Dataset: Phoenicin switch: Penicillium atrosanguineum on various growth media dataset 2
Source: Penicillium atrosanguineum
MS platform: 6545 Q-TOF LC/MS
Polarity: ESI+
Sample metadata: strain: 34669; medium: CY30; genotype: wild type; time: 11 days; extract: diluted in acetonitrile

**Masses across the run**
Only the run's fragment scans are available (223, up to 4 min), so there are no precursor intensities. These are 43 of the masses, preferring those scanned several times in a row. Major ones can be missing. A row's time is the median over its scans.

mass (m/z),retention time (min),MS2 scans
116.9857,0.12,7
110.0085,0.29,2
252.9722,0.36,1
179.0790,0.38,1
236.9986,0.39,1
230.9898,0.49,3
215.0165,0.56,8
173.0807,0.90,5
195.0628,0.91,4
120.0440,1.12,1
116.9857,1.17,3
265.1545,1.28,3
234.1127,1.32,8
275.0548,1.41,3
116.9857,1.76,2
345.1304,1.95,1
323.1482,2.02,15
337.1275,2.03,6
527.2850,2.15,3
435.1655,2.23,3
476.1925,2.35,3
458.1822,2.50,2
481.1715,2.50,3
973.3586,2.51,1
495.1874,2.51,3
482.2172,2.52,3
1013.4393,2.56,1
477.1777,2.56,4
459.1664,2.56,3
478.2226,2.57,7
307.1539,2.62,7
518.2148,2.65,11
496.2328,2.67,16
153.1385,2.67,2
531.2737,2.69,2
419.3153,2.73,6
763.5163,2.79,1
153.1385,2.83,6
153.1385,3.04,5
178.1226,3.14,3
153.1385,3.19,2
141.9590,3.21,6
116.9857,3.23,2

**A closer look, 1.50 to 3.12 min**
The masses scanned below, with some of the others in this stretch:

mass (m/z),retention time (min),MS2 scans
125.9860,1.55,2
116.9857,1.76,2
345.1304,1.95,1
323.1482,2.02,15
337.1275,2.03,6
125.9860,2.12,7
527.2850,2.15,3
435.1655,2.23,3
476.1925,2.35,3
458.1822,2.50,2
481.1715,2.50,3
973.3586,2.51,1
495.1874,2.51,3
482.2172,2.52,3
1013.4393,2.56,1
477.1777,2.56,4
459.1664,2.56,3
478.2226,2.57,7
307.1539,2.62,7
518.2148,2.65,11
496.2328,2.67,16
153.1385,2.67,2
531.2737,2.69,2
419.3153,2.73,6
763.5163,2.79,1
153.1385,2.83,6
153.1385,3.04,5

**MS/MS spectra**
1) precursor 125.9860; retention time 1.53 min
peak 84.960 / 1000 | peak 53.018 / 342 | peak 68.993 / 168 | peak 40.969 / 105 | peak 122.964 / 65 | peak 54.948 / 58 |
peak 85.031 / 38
Reads as inorganic or metal-containing ion. A better scan would help confirm this. Estimated probability 0.73.

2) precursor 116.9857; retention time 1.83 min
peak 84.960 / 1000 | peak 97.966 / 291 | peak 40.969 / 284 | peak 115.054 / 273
Reads as inorganic or metal-containing ion. A better scan would help confirm this. Estimated probability 0.66.

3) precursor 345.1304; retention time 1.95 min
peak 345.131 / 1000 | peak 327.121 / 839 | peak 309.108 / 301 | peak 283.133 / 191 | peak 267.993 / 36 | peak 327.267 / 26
Tentative composition C17H22NaO6+. This ion alone may not settle the call. Estimated probability 0.73.
Annotated peaks:
m/z 345.131 C17H22NaO6+ (precursor)
m/z 327.121 C17H20NaO5+
m/z 283.133 C16H20NaO3+

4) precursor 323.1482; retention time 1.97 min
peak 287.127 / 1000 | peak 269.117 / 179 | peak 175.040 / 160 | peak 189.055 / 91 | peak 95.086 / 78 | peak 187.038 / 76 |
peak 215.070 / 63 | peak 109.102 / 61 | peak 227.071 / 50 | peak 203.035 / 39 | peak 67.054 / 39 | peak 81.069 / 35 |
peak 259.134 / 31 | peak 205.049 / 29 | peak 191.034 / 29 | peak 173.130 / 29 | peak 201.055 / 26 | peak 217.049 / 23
Tentative composition C17H23O6+. A better scan would help confirm this. Estimated probability 0.69.
Annotated peaks:
m/z 287.127 C17H19O4+
m/z 269.117 C17H17O3+
m/z 227.071 C14H11O3+
m/z 189.055 C11H9O3+
m/z 175.040 C10H7O3+
m/z 109.102 C8H13+
m/z 95.086 C7H11+

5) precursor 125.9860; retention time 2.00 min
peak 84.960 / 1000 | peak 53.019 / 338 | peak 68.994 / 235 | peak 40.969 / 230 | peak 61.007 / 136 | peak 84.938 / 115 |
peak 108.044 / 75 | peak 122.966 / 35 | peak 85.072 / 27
Reads as inorganic or metal-containing ion. A better scan would help confirm this. Estimated probability 0.67.

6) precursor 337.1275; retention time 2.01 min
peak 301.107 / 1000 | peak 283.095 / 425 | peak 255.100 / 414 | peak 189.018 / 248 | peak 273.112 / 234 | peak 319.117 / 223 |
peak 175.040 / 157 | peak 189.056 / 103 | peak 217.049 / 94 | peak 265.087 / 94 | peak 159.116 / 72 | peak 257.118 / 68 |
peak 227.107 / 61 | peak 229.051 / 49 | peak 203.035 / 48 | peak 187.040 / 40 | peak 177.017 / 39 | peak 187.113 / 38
Ion C17H21O7+, likely [M+H]+ of C17H20O7; structure open. Estimated probability 0.85.
Annotated peaks:
m/z 319.117 C17H19O6+
m/z 301.107 C17H17O5+
m/z 283.095 C17H15O4+
m/z 273.112 C16H17O4+
m/z 265.087 C17H13O3+
m/z 257.118 C16H17O3+
m/z 255.100 C16H15O3+
m/z 227.107 C15H15O2+
m/z 217.049 C12H9O4+
m/z 203.035 C11H7O4+
m/z 189.056 C11H9O3+
m/z 187.040 C11H7O3+
m/z 175.040 C10H7O3+
m/z 159.116 C12H15+

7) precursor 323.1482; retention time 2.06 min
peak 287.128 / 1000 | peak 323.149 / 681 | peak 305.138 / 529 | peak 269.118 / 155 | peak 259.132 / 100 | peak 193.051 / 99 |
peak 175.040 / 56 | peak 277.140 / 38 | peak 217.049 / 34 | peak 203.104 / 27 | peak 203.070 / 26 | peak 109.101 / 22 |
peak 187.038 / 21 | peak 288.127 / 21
Ion C17H23O6+, likely [M+H]+ of C17H22O6; structure open. Estimated probability 0.86.
Annotated peaks:
m/z 323.149 C17H23O6+ (precursor)
m/z 305.138 C17H21O5+
m/z 287.128 C17H19O4+
m/z 269.118 C17H17O3+
m/z 259.132 C16H19O3+
m/z 193.051 C10H9O4+
m/z 175.040 C10H7O3+

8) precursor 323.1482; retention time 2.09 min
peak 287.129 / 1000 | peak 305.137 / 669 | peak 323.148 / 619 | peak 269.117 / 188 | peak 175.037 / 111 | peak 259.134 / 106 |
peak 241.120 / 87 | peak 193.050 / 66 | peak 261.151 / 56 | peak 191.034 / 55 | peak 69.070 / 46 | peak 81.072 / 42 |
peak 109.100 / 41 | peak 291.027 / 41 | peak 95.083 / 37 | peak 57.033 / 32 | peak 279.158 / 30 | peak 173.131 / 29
Ion C17H23O6+, likely [M+H]+ of C17H22O6; structure open. Estimated probability 0.85.
Annotated peaks:
m/z 323.148 C17H23O6+ (precursor)
m/z 305.137 C17H21O5+
m/z 287.129 C17H19O4+
m/z 269.117 C17H17O3+
m/z 259.134 C16H19O3+
m/z 241.120 C16H17O2+
m/z 193.050 C10H9O4+
m/z 191.034 C10H7O4+
m/z 175.037 C10H7O3+
m/z 109.100 C8H13+
m/z 69.070 C5H9+

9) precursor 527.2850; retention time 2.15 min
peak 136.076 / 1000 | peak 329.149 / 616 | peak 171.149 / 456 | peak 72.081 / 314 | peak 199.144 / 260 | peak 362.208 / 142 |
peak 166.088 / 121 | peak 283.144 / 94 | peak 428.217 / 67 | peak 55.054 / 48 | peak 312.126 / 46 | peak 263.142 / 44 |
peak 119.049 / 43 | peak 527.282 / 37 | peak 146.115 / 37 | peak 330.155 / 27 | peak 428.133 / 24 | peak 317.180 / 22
Ion C28H39N4O6+, likely [M+H]+ of C28H38N4O6; structure open. A better scan would help confirm this. Estimated probability 0.88.
Annotated peaks:
m/z 527.282 C28H39N4O6+ (precursor)
m/z 428.217 C23H30N3O5+
m/z 329.149 C18H21N2O4+
m/z 312.126 C18H18NO4+
m/z 263.142 C19H19O+
m/z 199.144 C10H19N2O2+
m/z 171.149 C9H19N2O+
m/z 136.076 C8H10NO+
m/z 119.049 C8H7O+
m/z 72.081 C4H10N+
m/z 55.054 C4H7+
Structure candidates for C28H38N4O6 [M+H]+, most likely first:
CC(C)C(N)C(=O)NC(Cc1ccc(O)cc1)C(=O)NC(Cc1ccccc1)C(=O)NC(C(=O)O)C(C)C (in silico), p=16%
something else, p=84%

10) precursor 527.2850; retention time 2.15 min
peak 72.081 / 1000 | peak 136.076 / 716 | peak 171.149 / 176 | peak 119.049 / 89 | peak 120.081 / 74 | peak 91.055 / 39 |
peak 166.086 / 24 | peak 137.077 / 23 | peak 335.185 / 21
Ion formula C28H39N4O6+; adduct and structure open. Estimated probability 1.00.
Annotated peaks:
m/z 171.149 C9H19N2O+
m/z 136.076 C8H10NO+
m/z 120.081 C8H10N+
m/z 119.049 C8H7O+
m/z 72.081 C4H10N+

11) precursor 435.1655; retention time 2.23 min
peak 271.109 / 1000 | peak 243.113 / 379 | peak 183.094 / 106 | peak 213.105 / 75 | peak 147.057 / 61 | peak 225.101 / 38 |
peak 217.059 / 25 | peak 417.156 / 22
Level 2: Tryptoquivaline Q | C23H22N4O5 | [M+H]+ | CC1(C)NC2N(C1=O)c1ccccc1C2(O)CC(C(=O)O)n1cnc2ccccc2c1=O. Compound class: Diazanaphthalenes.
Annotated peaks:
m/z 417.156 C23H21N4O4+
m/z 243.113 C14H15N2O2+
m/z 217.059 C11H9N2O3+ (piece *CC(C(=O)O)n1cnc2ccccc2c1=O)

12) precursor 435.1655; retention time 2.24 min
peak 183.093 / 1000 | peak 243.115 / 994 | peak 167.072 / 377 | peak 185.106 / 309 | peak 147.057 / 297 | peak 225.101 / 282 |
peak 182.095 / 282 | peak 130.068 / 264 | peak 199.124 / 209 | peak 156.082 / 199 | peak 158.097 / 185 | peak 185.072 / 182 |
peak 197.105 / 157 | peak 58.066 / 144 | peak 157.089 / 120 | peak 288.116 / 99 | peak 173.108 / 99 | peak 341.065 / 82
Formula C23H22N4O5, ion [M+H]+. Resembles Tryptoquivaline Q (CC1(C)NC2N(C1=O)c1ccccc1C2(O)CC(C(=O)O)n1cnc2ccccc2c1=O) but not peak for peak; possibly an isomer. Class: Organoheterocyclic compounds > Diazanaphthalenes.
Annotated peaks:
m/z 288.116 C18H14N3O+
m/z 225.101 C14H13N2O+
m/z 199.124 C13H15N2+
m/z 197.105 C13H13N2+
m/z 185.106 C12H13N2+
m/z 185.072 C11H9N2O+
m/z 183.093 C12H11N2+
m/z 182.095 C13H12N+
m/z 158.097 C11H12N+
m/z 156.082 C11H10N+
m/z 147.057 C8H7N2O+
m/z 58.066 C3H8N+

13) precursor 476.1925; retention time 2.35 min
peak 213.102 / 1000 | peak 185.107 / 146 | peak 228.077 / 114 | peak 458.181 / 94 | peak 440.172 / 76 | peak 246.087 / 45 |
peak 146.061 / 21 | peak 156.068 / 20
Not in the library, but it fragments like Scequinadoline I (CC(C)C1(O)NC(=O)C(CC2(O)c3ccccc3N3C(=O)C(C)(C)NC32)n2c1nc1ccccc1c2=O) offset by -28.0313 = -C2H4. That gives C25H25N5O5 ([M+H]+). The scaffold is a hypothesis.
Annotated peaks:
m/z 458.181 C25H24N5O4+
m/z 440.172 C25H22N5O3+
m/z 246.087 C12H12N3O3+
m/z 228.077 C12H10N3O2+
m/z 213.102 C13H13N2O+
m/z 185.107 C12H13N2+

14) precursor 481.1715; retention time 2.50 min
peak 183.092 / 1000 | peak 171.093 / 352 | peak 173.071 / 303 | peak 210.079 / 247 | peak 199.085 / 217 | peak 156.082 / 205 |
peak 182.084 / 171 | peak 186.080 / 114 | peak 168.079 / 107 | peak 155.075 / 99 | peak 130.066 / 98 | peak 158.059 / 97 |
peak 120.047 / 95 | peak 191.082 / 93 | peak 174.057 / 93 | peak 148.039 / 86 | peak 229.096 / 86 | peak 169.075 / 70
Probably not a sample metabolite as such: calcium adduct ion, CaC14H36N3O10Cl+. Estimated probability 0.55.

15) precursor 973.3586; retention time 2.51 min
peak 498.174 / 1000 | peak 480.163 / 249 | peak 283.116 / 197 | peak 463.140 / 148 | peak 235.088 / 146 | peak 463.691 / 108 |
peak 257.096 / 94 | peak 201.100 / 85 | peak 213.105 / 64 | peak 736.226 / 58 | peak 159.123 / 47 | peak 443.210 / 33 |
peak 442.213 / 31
Ion C50H50N10NaO10+, likely [2M+Na]+ of C25H25N5O5; structure open. Estimated probability 0.89. Class: Diazanaphthalenes. This ion alone may not settle the call.
Annotated peaks:
m/z 159.123 C6H15N4O+

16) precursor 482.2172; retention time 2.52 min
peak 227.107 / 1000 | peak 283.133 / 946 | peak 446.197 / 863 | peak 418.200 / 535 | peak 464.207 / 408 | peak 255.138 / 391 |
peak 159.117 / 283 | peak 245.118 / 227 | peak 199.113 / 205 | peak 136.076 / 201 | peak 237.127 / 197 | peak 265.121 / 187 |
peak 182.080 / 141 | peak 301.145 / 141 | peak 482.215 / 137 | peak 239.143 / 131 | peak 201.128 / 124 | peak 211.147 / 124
Ion C27H32NO7+, likely [M+H]+ of C27H31NO7; structure open. A better scan would help confirm this. Estimated probability 0.81.
Annotated peaks:
m/z 482.215 C27H32NO7+ (precursor)
m/z 464.207 C27H30NO6+
m/z 446.197 C27H28NO5+
m/z 418.200 C26H28NO4+
m/z 283.133 C18H19O3+
m/z 265.121 C18H17O2+
m/z 255.138 C17H19O2+
m/z 245.118 C15H17O3+
m/z 239.143 C17H19O+
m/z 237.127 C17H17O+
m/z 227.107 C15H15O2+
m/z 211.147 C16H19+
m/z 201.128 C14H17O+
m/z 199.113 C14H15O+
m/z 182.080 C9H12NO3+
m/z 159.117 C12H15+
m/z 136.076 C8H10NO+

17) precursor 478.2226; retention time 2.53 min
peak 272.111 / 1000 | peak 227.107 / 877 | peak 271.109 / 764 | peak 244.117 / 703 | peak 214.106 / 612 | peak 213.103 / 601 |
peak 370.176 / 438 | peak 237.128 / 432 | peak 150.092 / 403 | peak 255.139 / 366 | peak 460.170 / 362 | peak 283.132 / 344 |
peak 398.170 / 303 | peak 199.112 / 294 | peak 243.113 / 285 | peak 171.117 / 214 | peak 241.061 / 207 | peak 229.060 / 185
Ion C28H32NO6+, likely [M+H]+ of C28H31NO6; structure open. A better scan would help confirm this. Estimated probability 0.74.
Annotated peaks:
m/z 283.132 C18H19O3+
m/z 272.111 C12H18NO6+
m/z 271.109 C20H15O+
m/z 255.139 C17H19O2+
m/z 244.117 C11H18NO5+
m/z 243.113 C19H15+
m/z 237.128 C17H17O+
m/z 227.107 C15H15O2+
m/z 214.106 C10H16NO4+
m/z 199.112 C14H15O+
m/z 171.117 C13H15+
m/z 150.092 C9H12NO+

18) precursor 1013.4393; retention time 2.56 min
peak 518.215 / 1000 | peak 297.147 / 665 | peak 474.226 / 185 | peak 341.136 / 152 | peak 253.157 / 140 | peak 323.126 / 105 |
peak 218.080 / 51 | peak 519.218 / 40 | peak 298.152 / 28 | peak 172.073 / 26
Tentative composition C56H66N2NaO14+. Estimated probability 0.77.

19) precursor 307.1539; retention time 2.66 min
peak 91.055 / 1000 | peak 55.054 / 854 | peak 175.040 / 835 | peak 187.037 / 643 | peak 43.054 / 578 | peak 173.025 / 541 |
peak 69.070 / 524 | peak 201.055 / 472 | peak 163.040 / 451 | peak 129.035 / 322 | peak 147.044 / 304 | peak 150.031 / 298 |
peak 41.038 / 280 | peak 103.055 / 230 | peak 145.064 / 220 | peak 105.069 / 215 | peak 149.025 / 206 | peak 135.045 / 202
Ion C17H23O5+, likely [M+H]+ of C17H22O5; structure open. Estimated probability 0.92.
Annotated peaks:
m/z 175.040 C10H7O3+
m/z 163.040 C9H7O3+
m/z 147.044 C9H7O2+
m/z 145.064 C10H9O+
m/z 135.045 C8H7O2+
m/z 105.069 C8H9+
m/z 103.055 C8H7+
m/z 91.055 C7H7+
m/z 69.070 C5H9+
m/z 55.054 C4H7+
m/z 43.054 C3H7+
m/z 41.038 C3H5+

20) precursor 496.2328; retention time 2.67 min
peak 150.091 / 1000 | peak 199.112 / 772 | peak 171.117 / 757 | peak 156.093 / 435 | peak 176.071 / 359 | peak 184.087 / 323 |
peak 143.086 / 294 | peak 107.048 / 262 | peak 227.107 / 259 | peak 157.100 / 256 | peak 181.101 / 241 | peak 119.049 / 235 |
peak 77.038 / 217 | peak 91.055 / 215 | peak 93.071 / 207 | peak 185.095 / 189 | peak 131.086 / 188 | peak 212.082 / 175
Ion formula C28H34NO7+; adduct and structure open. Estimated probability 0.91.
Annotated peaks:
m/z 227.107 C15H15O2+
m/z 199.112 C14H15O+
m/z 185.095 C13H13O+
m/z 181.101 C14H13+
m/z 176.071 C10H10NO2+
m/z 171.117 C13H15+
m/z 157.100 C12H13+
m/z 150.091 C9H12NO+
m/z 143.086 C11H11+
m/z 131.086 C10H11+
m/z 119.049 C8H7O+
m/z 107.048 C7H7O+
m/z 93.071 C7H9+
m/z 91.055 C7H7+
m/z 77.038 C6H5+

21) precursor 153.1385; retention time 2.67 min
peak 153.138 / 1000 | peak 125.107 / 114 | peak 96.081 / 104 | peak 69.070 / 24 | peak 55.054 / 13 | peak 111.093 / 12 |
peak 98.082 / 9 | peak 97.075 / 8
Ion formula C9H17N2+; adduct and structure open. Estimated probability 1.00. Class: Azepanes.
Annotated peaks:
m/z 153.138 C9H17N2+ (precursor)
m/z 125.107 C7H13N2+
m/z 111.093 C6H11N2+
m/z 97.075 C5H9N2+
m/z 96.081 C6H10N+
m/z 69.070 C5H9+
m/z 55.054 C4H7+

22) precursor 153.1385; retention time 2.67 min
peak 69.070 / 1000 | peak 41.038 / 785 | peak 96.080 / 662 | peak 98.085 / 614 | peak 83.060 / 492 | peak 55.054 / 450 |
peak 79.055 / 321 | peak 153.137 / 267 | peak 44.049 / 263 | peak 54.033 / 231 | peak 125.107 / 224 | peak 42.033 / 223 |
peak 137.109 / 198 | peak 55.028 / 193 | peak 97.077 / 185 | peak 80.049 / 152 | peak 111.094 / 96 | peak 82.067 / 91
Level 3: C9H16N2 | [M+H]+ | 1,8-Diazabicyclo[5.4.0]undec-7-ene or isomer | C1CCC2=NCCCN2CC1. Compound class: Azepanes.
Annotated peaks:
m/z 153.137 C9H17N2+ (precursor)
m/z 125.107 C7H13N2+
m/z 97.077 C5H9N2+
m/z 96.080 C6H10N+
m/z 83.060 C4H7N2+
m/z 80.049 C5H6N+
m/z 79.055 C6H7+
m/z 69.070 C5H9+
m/z 55.054 C4H7+
m/z 54.033 C3H4N+
m/z 44.049 C2H6N+
m/z 42.033 C2H4N+
m/z 41.038 C3H5+

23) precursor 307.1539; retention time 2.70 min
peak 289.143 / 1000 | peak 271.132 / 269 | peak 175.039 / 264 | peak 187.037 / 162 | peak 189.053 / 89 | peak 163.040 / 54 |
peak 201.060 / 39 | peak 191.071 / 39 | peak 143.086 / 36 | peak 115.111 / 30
Ion C17H23O5+, likely [M+H]+ of C17H22O5; structure open. Estimated probability 0.95.
Annotated peaks:
m/z 289.143 C17H21O4+
m/z 271.132 C17H19O3+
m/z 189.053 C11H9O3+
m/z 175.039 C10H7O3+
m/z 163.040 C9H7O3+

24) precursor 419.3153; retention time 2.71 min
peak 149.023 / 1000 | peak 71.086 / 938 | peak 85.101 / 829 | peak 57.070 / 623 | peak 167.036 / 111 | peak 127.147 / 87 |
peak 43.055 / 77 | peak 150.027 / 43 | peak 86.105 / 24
Putatively Bis(3,5,5-trimethylhexyl) phthalate (C26H42O4, [M+H]+): CC(CCOC(=O)c1ccccc1C(=O)OCCC(C)CC(C)(C)C)CC(C)(C)C Isomers are not excluded.
Annotated peaks:
m/z 149.023 C8H5O3+
m/z 127.147 C9H19+
m/z 85.101 C6H13+
m/z 71.086 C5H11+
m/z 57.070 C4H9+
m/z 43.055 C3H7+

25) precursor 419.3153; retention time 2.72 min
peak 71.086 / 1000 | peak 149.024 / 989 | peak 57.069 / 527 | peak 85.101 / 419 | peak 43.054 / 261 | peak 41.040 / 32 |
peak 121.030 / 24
[M+H]+, C26H42O4, CC(CCOC(=O)c1ccccc1C(=O)OCCC(C)CC(C)(C)C)CC(C)(C)C, Bis(3,5,5-trimethylhexyl) phthalate [level 2] The isomer Maxacalcitol (C=C1C(=CC=C2CCCC3(C)C2CCC3C(C)OCCC(C)(C)O)CC(O)CC1O) fits about as well.
Annotated peaks:
m/z 149.024 C8H5O3+
m/z 85.101 C6H13+
m/z 71.086 C5H11+
m/z 57.069 C4H9+
m/z 43.054 C3H7+

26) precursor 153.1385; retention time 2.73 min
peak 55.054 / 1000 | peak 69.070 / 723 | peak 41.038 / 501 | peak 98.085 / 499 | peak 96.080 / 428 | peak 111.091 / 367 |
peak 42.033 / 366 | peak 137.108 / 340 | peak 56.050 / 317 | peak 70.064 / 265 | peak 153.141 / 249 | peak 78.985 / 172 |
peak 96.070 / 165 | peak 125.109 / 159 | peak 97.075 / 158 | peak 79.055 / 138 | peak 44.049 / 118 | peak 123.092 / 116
C9H16N2, [M+H]+: 1,8-Diazabicyclo[5.4.0]undec-7-ene or an isomer (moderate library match). C1CCC2=NCCCN2CC1. (Organoheterocyclic compounds > Azepanes).
Annotated peaks:
m/z 137.108 C8H13N2+
m/z 123.092 C7H11N2+
m/z 111.091 C6H11N2+
m/z 97.075 C5H9N2+
m/z 96.080 C6H10N+
m/z 79.055 C6H7+
m/z 69.070 C5H9+
m/z 56.050 C3H6N+
m/z 55.054 C4H7+
m/z 44.049 C2H6N+
m/z 42.033 C2H4N+
m/z 41.038 C3H5+

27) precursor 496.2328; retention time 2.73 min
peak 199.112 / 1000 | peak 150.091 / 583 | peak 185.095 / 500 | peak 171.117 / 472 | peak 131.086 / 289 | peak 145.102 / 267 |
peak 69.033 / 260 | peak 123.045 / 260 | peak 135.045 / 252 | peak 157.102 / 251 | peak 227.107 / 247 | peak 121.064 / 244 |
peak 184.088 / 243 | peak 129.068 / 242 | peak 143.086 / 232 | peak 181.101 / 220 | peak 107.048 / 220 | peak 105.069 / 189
Ion formula C28H34NO7+; adduct and structure open. Estimated probability 0.91.
Annotated peaks:
m/z 227.107 C15H15O2+
m/z 199.112 C14H15O+
m/z 185.095 C13H13O+
m/z 181.101 C14H13+
m/z 171.117 C13H15+
m/z 157.102 C12H13+
m/z 150.091 C9H12NO+
m/z 145.102 C11H13+
m/z 143.086 C11H11+
m/z 135.045 C8H7O2+
m/z 131.086 C10H11+
m/z 129.068 C10H9+
m/z 123.045 C7H7O2+
m/z 121.064 C8H9O+
m/z 107.048 C7H7O+
m/z 105.069 C8H9+
m/z 69.033 C4H5O+

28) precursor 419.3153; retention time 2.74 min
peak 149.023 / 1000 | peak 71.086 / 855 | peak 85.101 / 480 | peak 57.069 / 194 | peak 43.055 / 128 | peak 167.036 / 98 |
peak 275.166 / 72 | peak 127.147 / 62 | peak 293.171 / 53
Bis(3,5,5-trimethylhexyl) phthalate, C26H42O4, [M+H]+, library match (level 2). SMILES CC(CCOC(=O)c1ccccc1C(=O)OCCC(C)CC(C)(C)C)CC(C)(C)C Could also be Maxacalcitol (C=C1C(=CC=C2CCCC3(C)C2CCC3C(C)OCCC(C)(C)O)CC(O)CC1O).
Annotated peaks:
m/z 149.023 C8H5O3+
m/z 127.147 C9H19+
m/z 85.101 C6H13+
m/z 71.086 C5H11+
m/z 57.069 C4H9+
m/z 43.055 C3H7+

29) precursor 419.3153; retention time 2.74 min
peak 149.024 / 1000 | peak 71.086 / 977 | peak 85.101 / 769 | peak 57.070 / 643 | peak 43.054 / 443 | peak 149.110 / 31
[M+H]+, C26H42O4, CC(CCOC(=O)c1ccccc1C(=O)OCCC(C)CC(C)(C)C)CC(C)(C)C, Bis(3,5,5-trimethylhexyl) phthalate [level 2] Stereochemistry is not determined.
Annotated peaks:
m/z 149.024 C8H5O3+
m/z 85.101 C6H13+
m/z 71.086 C5H11+
m/z 57.070 C4H9+
m/z 43.054 C3H7+

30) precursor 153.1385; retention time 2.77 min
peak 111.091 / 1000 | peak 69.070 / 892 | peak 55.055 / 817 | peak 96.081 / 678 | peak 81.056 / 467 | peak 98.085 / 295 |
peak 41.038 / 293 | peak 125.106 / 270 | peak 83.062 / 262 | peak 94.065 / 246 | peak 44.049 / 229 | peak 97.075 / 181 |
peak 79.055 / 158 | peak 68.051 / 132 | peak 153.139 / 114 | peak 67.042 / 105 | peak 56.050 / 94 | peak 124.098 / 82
C9H16N2, [M+H]+: 1,8-Diazabicyclo[5.4.0]undec-7-ene or an isomer (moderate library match). C12=NCCCN1CCCCC2. Compound class: Organoheterocyclic compounds / Azepanes.
Annotated peaks:
m/z 153.139 C9H17N2+ (precursor)
m/z 125.106 C7H13N2+
m/z 111.091 C6H11N2+
m/z 97.075 C5H9N2+
m/z 96.081 C6H10N+
m/z 83.062 C4H7N2+
m/z 79.055 C6H7+
m/z 69.070 C5H9+
m/z 68.051 C4H6N+
m/z 56.050 C3H6N+
m/z 55.055 C4H7+
m/z 44.049 C2H6N+
m/z 41.038 C3H5+

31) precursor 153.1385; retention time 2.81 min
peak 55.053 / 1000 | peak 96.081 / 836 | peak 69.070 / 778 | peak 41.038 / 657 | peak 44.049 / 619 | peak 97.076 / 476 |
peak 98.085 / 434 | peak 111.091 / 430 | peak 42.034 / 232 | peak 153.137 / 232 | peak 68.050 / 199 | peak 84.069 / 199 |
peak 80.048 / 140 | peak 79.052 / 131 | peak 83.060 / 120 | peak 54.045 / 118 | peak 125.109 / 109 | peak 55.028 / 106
Putatively 1,8-Diazabicyclo[5.4.0]undec-7-ene (C9H16N2, [M+H]+): C1CCC2=NCCCN2CC1. Class: Azepanes.
Annotated peaks:
m/z 153.137 C9H17N2+ (precursor)
m/z 111.091 C6H11N2+
m/z 97.076 C5H9N2+
m/z 96.081 C6H10N+
m/z 83.060 C4H7N2+
m/z 80.048 C5H6N+
m/z 69.070 C5H9+
m/z 68.050 C4H6N+
m/z 55.053 C4H7+
m/z 44.049 C2H6N+
m/z 42.034 C2H4N+
m/z 41.038 C3H5+

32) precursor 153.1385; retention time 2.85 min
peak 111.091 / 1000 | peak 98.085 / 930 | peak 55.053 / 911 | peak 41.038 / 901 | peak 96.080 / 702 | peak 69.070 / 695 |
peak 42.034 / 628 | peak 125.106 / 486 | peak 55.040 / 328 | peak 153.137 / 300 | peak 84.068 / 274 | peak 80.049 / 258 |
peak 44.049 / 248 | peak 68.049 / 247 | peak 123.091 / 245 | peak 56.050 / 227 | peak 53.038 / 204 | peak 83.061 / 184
Level 2: 1,8-Diazabicyclo[5.4.0]undec-7-ene | C9H16N2 | [M+H]+ | C1CCC2=NCCCN2CC1. Compound class: Organoheterocyclic compounds / Azepanes.
Annotated peaks:
m/z 153.137 C9H17N2+ (precursor)
m/z 125.106 C7H13N2+
m/z 123.091 C7H11N2+
m/z 111.091 C6H11N2+
m/z 96.080 C6H10N+
m/z 83.061 C4H7N2+
m/z 80.049 C5H6N+
m/z 69.070 C5H9+
m/z 68.049 C4H6N+
m/z 56.050 C3H6N+
m/z 55.053 C4H7+
m/z 44.049 C2H6N+
m/z 42.034 C2H4N+
m/z 41.038 C3H5+

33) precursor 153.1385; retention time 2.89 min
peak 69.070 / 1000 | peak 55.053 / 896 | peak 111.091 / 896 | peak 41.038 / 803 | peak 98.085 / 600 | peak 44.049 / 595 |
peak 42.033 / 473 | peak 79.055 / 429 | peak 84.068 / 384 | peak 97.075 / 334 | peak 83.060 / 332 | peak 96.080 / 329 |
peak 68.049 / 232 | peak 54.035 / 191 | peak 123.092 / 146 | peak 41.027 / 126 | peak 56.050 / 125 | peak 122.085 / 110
Formula C9H16N2, ion [M+H]+. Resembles 1,8-Diazabicyclo[5.4.0]undec-7-ene (C1CCC2=NCCCN2CC1) but not peak for peak; possibly an isomer. (Organoheterocyclic compounds / Azepanes).
Annotated peaks:
m/z 123.092 C7H11N2+
m/z 111.091 C6H11N2+
m/z 97.075 C5H9N2+
m/z 96.080 C6H10N+
m/z 83.060 C4H7N2+
m/z 79.055 C6H7+
m/z 69.070 C5H9+
m/z 68.049 C4H6N+
m/z 56.050 C3H6N+
m/z 55.053 C4H7+
m/z 54.035 C3H4N+
m/z 44.049 C2H6N+
m/z 42.033 C2H4N+
m/z 41.038 C3H5+

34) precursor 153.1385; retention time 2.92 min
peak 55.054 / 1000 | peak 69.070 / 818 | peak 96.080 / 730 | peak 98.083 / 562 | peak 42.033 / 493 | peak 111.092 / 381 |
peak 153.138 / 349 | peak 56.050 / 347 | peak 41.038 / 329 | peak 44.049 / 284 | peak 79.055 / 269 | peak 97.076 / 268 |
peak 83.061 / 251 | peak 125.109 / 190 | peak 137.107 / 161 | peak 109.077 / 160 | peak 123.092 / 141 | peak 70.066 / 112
C9H16N2, seen as [M+H]+. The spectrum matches 1,8-Diazabicyclo[5.4.0]undec-7-ene, N1=C2CCCCCN2CCC1 (MSI level 2). (Organoheterocyclic compounds > Azepanes).
Annotated peaks:
m/z 153.138 C9H17N2+ (precursor)
m/z 137.107 C8H13N2+
m/z 123.092 C7H11N2+
m/z 111.092 C6H11N2+
m/z 109.077 C6H9N2+
m/z 97.076 C5H9N2+
m/z 96.080 C6H10N+
m/z 83.061 C4H7N2+
m/z 79.055 C6H7+
m/z 69.070 C5H9+
m/z 56.050 C3H6N+
m/z 55.054 C4H7+
m/z 44.049 C2H6N+
m/z 42.033 C2H4N+
m/z 41.038 C3H5+

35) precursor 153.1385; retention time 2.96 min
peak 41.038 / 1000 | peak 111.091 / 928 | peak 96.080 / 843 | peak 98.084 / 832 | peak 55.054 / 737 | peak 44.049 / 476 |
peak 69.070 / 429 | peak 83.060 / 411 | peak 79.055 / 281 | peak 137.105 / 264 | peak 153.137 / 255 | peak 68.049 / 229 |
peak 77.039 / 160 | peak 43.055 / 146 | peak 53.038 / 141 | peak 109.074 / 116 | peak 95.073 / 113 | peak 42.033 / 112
Tentative: 1,8-Diazabicyclo[5.4.0]undec-7-ene (C9H16N2, [M+H]+), C1CCC2=NCCCN2CC1, or a close isomer. Belongs to Organoheterocyclic compounds / Azepanes.
Annotated peaks:
m/z 153.137 C9H17N2+ (precursor)
m/z 137.105 C8H13N2+
m/z 111.091 C6H11N2+
m/z 109.074 C6H9N2+
m/z 96.080 C6H10N+
m/z 83.060 C4H7N2+
m/z 79.055 C6H7+
m/z 69.070 C5H9+
m/z 68.049 C4H6N+
m/z 55.054 C4H7+
m/z 44.049 C2H6N+
m/z 42.033 C2H4N+
m/z 41.038 C3H5+

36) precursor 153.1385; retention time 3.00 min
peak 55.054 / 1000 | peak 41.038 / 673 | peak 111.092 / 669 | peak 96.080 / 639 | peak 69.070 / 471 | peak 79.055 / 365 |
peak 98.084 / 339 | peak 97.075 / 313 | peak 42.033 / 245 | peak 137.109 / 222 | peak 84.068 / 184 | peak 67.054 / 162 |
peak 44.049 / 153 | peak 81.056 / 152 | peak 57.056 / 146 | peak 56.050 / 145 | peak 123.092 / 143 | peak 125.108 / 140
[M+H]+, C9H16N2, C1CCC2=NCCCN2CC1, 1,8-Diazabicyclo[5.4.0]undec-7-ene [level 2] Stereochemistry is not determined. Class: Organoheterocyclic compounds > Azepanes.
Annotated peaks:
m/z 137.109 C8H13N2+
m/z 125.108 C7H13N2+
m/z 123.092 C7H11N2+
m/z 111.092 C6H11N2+
m/z 97.075 C5H9N2+
m/z 96.080 C6H10N+
m/z 79.055 C6H7+
m/z 69.070 C5H9+
m/z 56.050 C3H6N+
m/z 55.054 C4H7+
m/z 44.049 C2H6N+
m/z 42.033 C2H4N+
m/z 41.038 C3H5+

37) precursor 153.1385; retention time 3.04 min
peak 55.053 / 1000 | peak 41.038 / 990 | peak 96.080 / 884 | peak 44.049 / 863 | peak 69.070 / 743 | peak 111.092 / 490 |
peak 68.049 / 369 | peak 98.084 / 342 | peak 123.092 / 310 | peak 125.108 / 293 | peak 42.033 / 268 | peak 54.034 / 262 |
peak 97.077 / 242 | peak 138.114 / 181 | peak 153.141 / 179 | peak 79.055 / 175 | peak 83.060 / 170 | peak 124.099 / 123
[M+H]+, C9H16N2, C1CCC2=NCCCN2CC1, 1,8-Diazabicyclo[5.4.0]undec-7-ene [level 2]. Belongs to Organoheterocyclic compounds / Azepanes.
Annotated peaks:
m/z 125.108 C7H13N2+
m/z 123.092 C7H11N2+
m/z 111.092 C6H11N2+
m/z 97.077 C5H9N2+
m/z 96.080 C6H10N+
m/z 83.060 C4H7N2+
m/z 79.055 C6H7+
m/z 69.070 C5H9+
m/z 68.049 C4H6N+
m/z 55.053 C4H7+
m/z 54.034 C3H4N+
m/z 44.049 C2H6N+
m/z 42.033 C2H4N+
m/z 41.038 C3H5+

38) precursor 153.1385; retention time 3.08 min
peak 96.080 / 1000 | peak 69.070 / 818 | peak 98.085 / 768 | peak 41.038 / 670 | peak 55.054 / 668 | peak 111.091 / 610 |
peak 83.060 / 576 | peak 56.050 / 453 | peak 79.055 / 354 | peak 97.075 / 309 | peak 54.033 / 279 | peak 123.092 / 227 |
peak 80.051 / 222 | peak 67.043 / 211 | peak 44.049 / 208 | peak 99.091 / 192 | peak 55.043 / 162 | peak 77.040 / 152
C9H16N2, seen as [M+H]+. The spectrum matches 1,8-Diazabicyclo[5.4.0]undec-7-ene, C1CCCCN2CCCN=C12 (MSI level 2). (Organoheterocyclic compounds / Azepanes).
Annotated peaks:
m/z 123.092 C7H11N2+
m/z 111.091 C6H11N2+
m/z 97.075 C5H9N2+
m/z 96.080 C6H10N+
m/z 83.060 C4H7N2+
m/z 80.051 C5H6N+
m/z 79.055 C6H7+
m/z 69.070 C5H9+
m/z 56.050 C3H6N+
m/z 55.054 C4H7+
m/z 54.033 C3H4N+
m/z 44.049 C2H6N+
m/z 41.038 C3H5+

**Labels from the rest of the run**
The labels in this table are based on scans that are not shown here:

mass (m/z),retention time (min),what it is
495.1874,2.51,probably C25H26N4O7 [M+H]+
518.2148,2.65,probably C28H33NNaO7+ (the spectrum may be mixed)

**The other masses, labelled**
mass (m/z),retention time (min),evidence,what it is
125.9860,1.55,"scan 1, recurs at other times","probably an inorganic or metal-containing ion (perhaps background, or a peak's tail)"
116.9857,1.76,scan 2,probably an inorganic or metal-containing ion
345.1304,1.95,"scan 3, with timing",probably [M+Na]+ of the molecule that gives 323.1482 (C17H22O6)
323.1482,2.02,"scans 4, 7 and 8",probably C17H22O6 [M+H]+
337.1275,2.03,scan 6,probably C17H20O7 [M+H]+
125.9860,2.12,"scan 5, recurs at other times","probably an inorganic or metal-containing ion (perhaps background, or a peak's tail)"
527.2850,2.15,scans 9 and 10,probably C28H38N4O6 [M+H]+
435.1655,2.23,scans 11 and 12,"putatively Tryptoquivaline Q, C23H22N4O5 [M+H]+"
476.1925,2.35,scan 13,probably C25H25N5O5 [M+H]+
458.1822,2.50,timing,probably [M+H-H2O]+ of the molecule that gives 973.3586 (C25H25N5O5)
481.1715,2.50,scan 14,probably a calcium adduct ion
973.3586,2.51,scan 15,probably C25H25N5O5 [2M+Na]+
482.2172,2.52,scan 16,probably C27H31NO7 [M+H]+
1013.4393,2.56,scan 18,tentatively C56H66N2NaO14+
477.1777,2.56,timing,probably [M+H-H2O]+ of the molecule that gives 495.1874 (C25H26N4O7)
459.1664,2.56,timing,probably [M+H-2H2O]+ of the molecule that gives 495.1874 (C25H26N4O7)
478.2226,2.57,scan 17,probably C28H31NO6 [M+H]+
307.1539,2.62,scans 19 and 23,probably C17H22O5 [M+H]+
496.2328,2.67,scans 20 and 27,C28H34NO7+
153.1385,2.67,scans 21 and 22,"tentatively 1,8-Diazabicyclo[5.4.0]undec-7-ene or an isomer, C9H16N2 [M+H]+, usually a lab contaminant"
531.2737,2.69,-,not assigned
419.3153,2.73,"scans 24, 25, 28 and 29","putatively Bis(3,5,5-trimethylhexyl) phthalate or an isomer, C26H42O4 [M+H]+, usually a lab contaminant"
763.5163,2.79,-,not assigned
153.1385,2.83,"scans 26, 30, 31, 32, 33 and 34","putatively 1,8-Diazabicyclo[5.4.0]undec-7-ene, C9H16N2 [M+H]+, usually a lab contaminant"
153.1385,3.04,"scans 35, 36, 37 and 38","putatively 1,8-Diazabicyclo[5.4.0]undec-7-ene, C9H16N2 [M+H]+, usually a lab contaminant"

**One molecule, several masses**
- At 2.02 min, 2 masses probably come from one molecule, C17H22O6: 323.1482 [M+H]+ and 345.1304 [M+Na]+.
- At 2.51 min, 2 masses probably come from one molecule, C25H25N5O5: 973.3586 [2M+Na]+ and 458.1822 [M+H-H2O]+.
- At 2.51 min, 3 masses probably come from one molecule, C25H26N4O7: 495.1874 [M+H]+, 477.1777 [M+H-H2O]+ and 459.1664 [M+H-2H2O]+.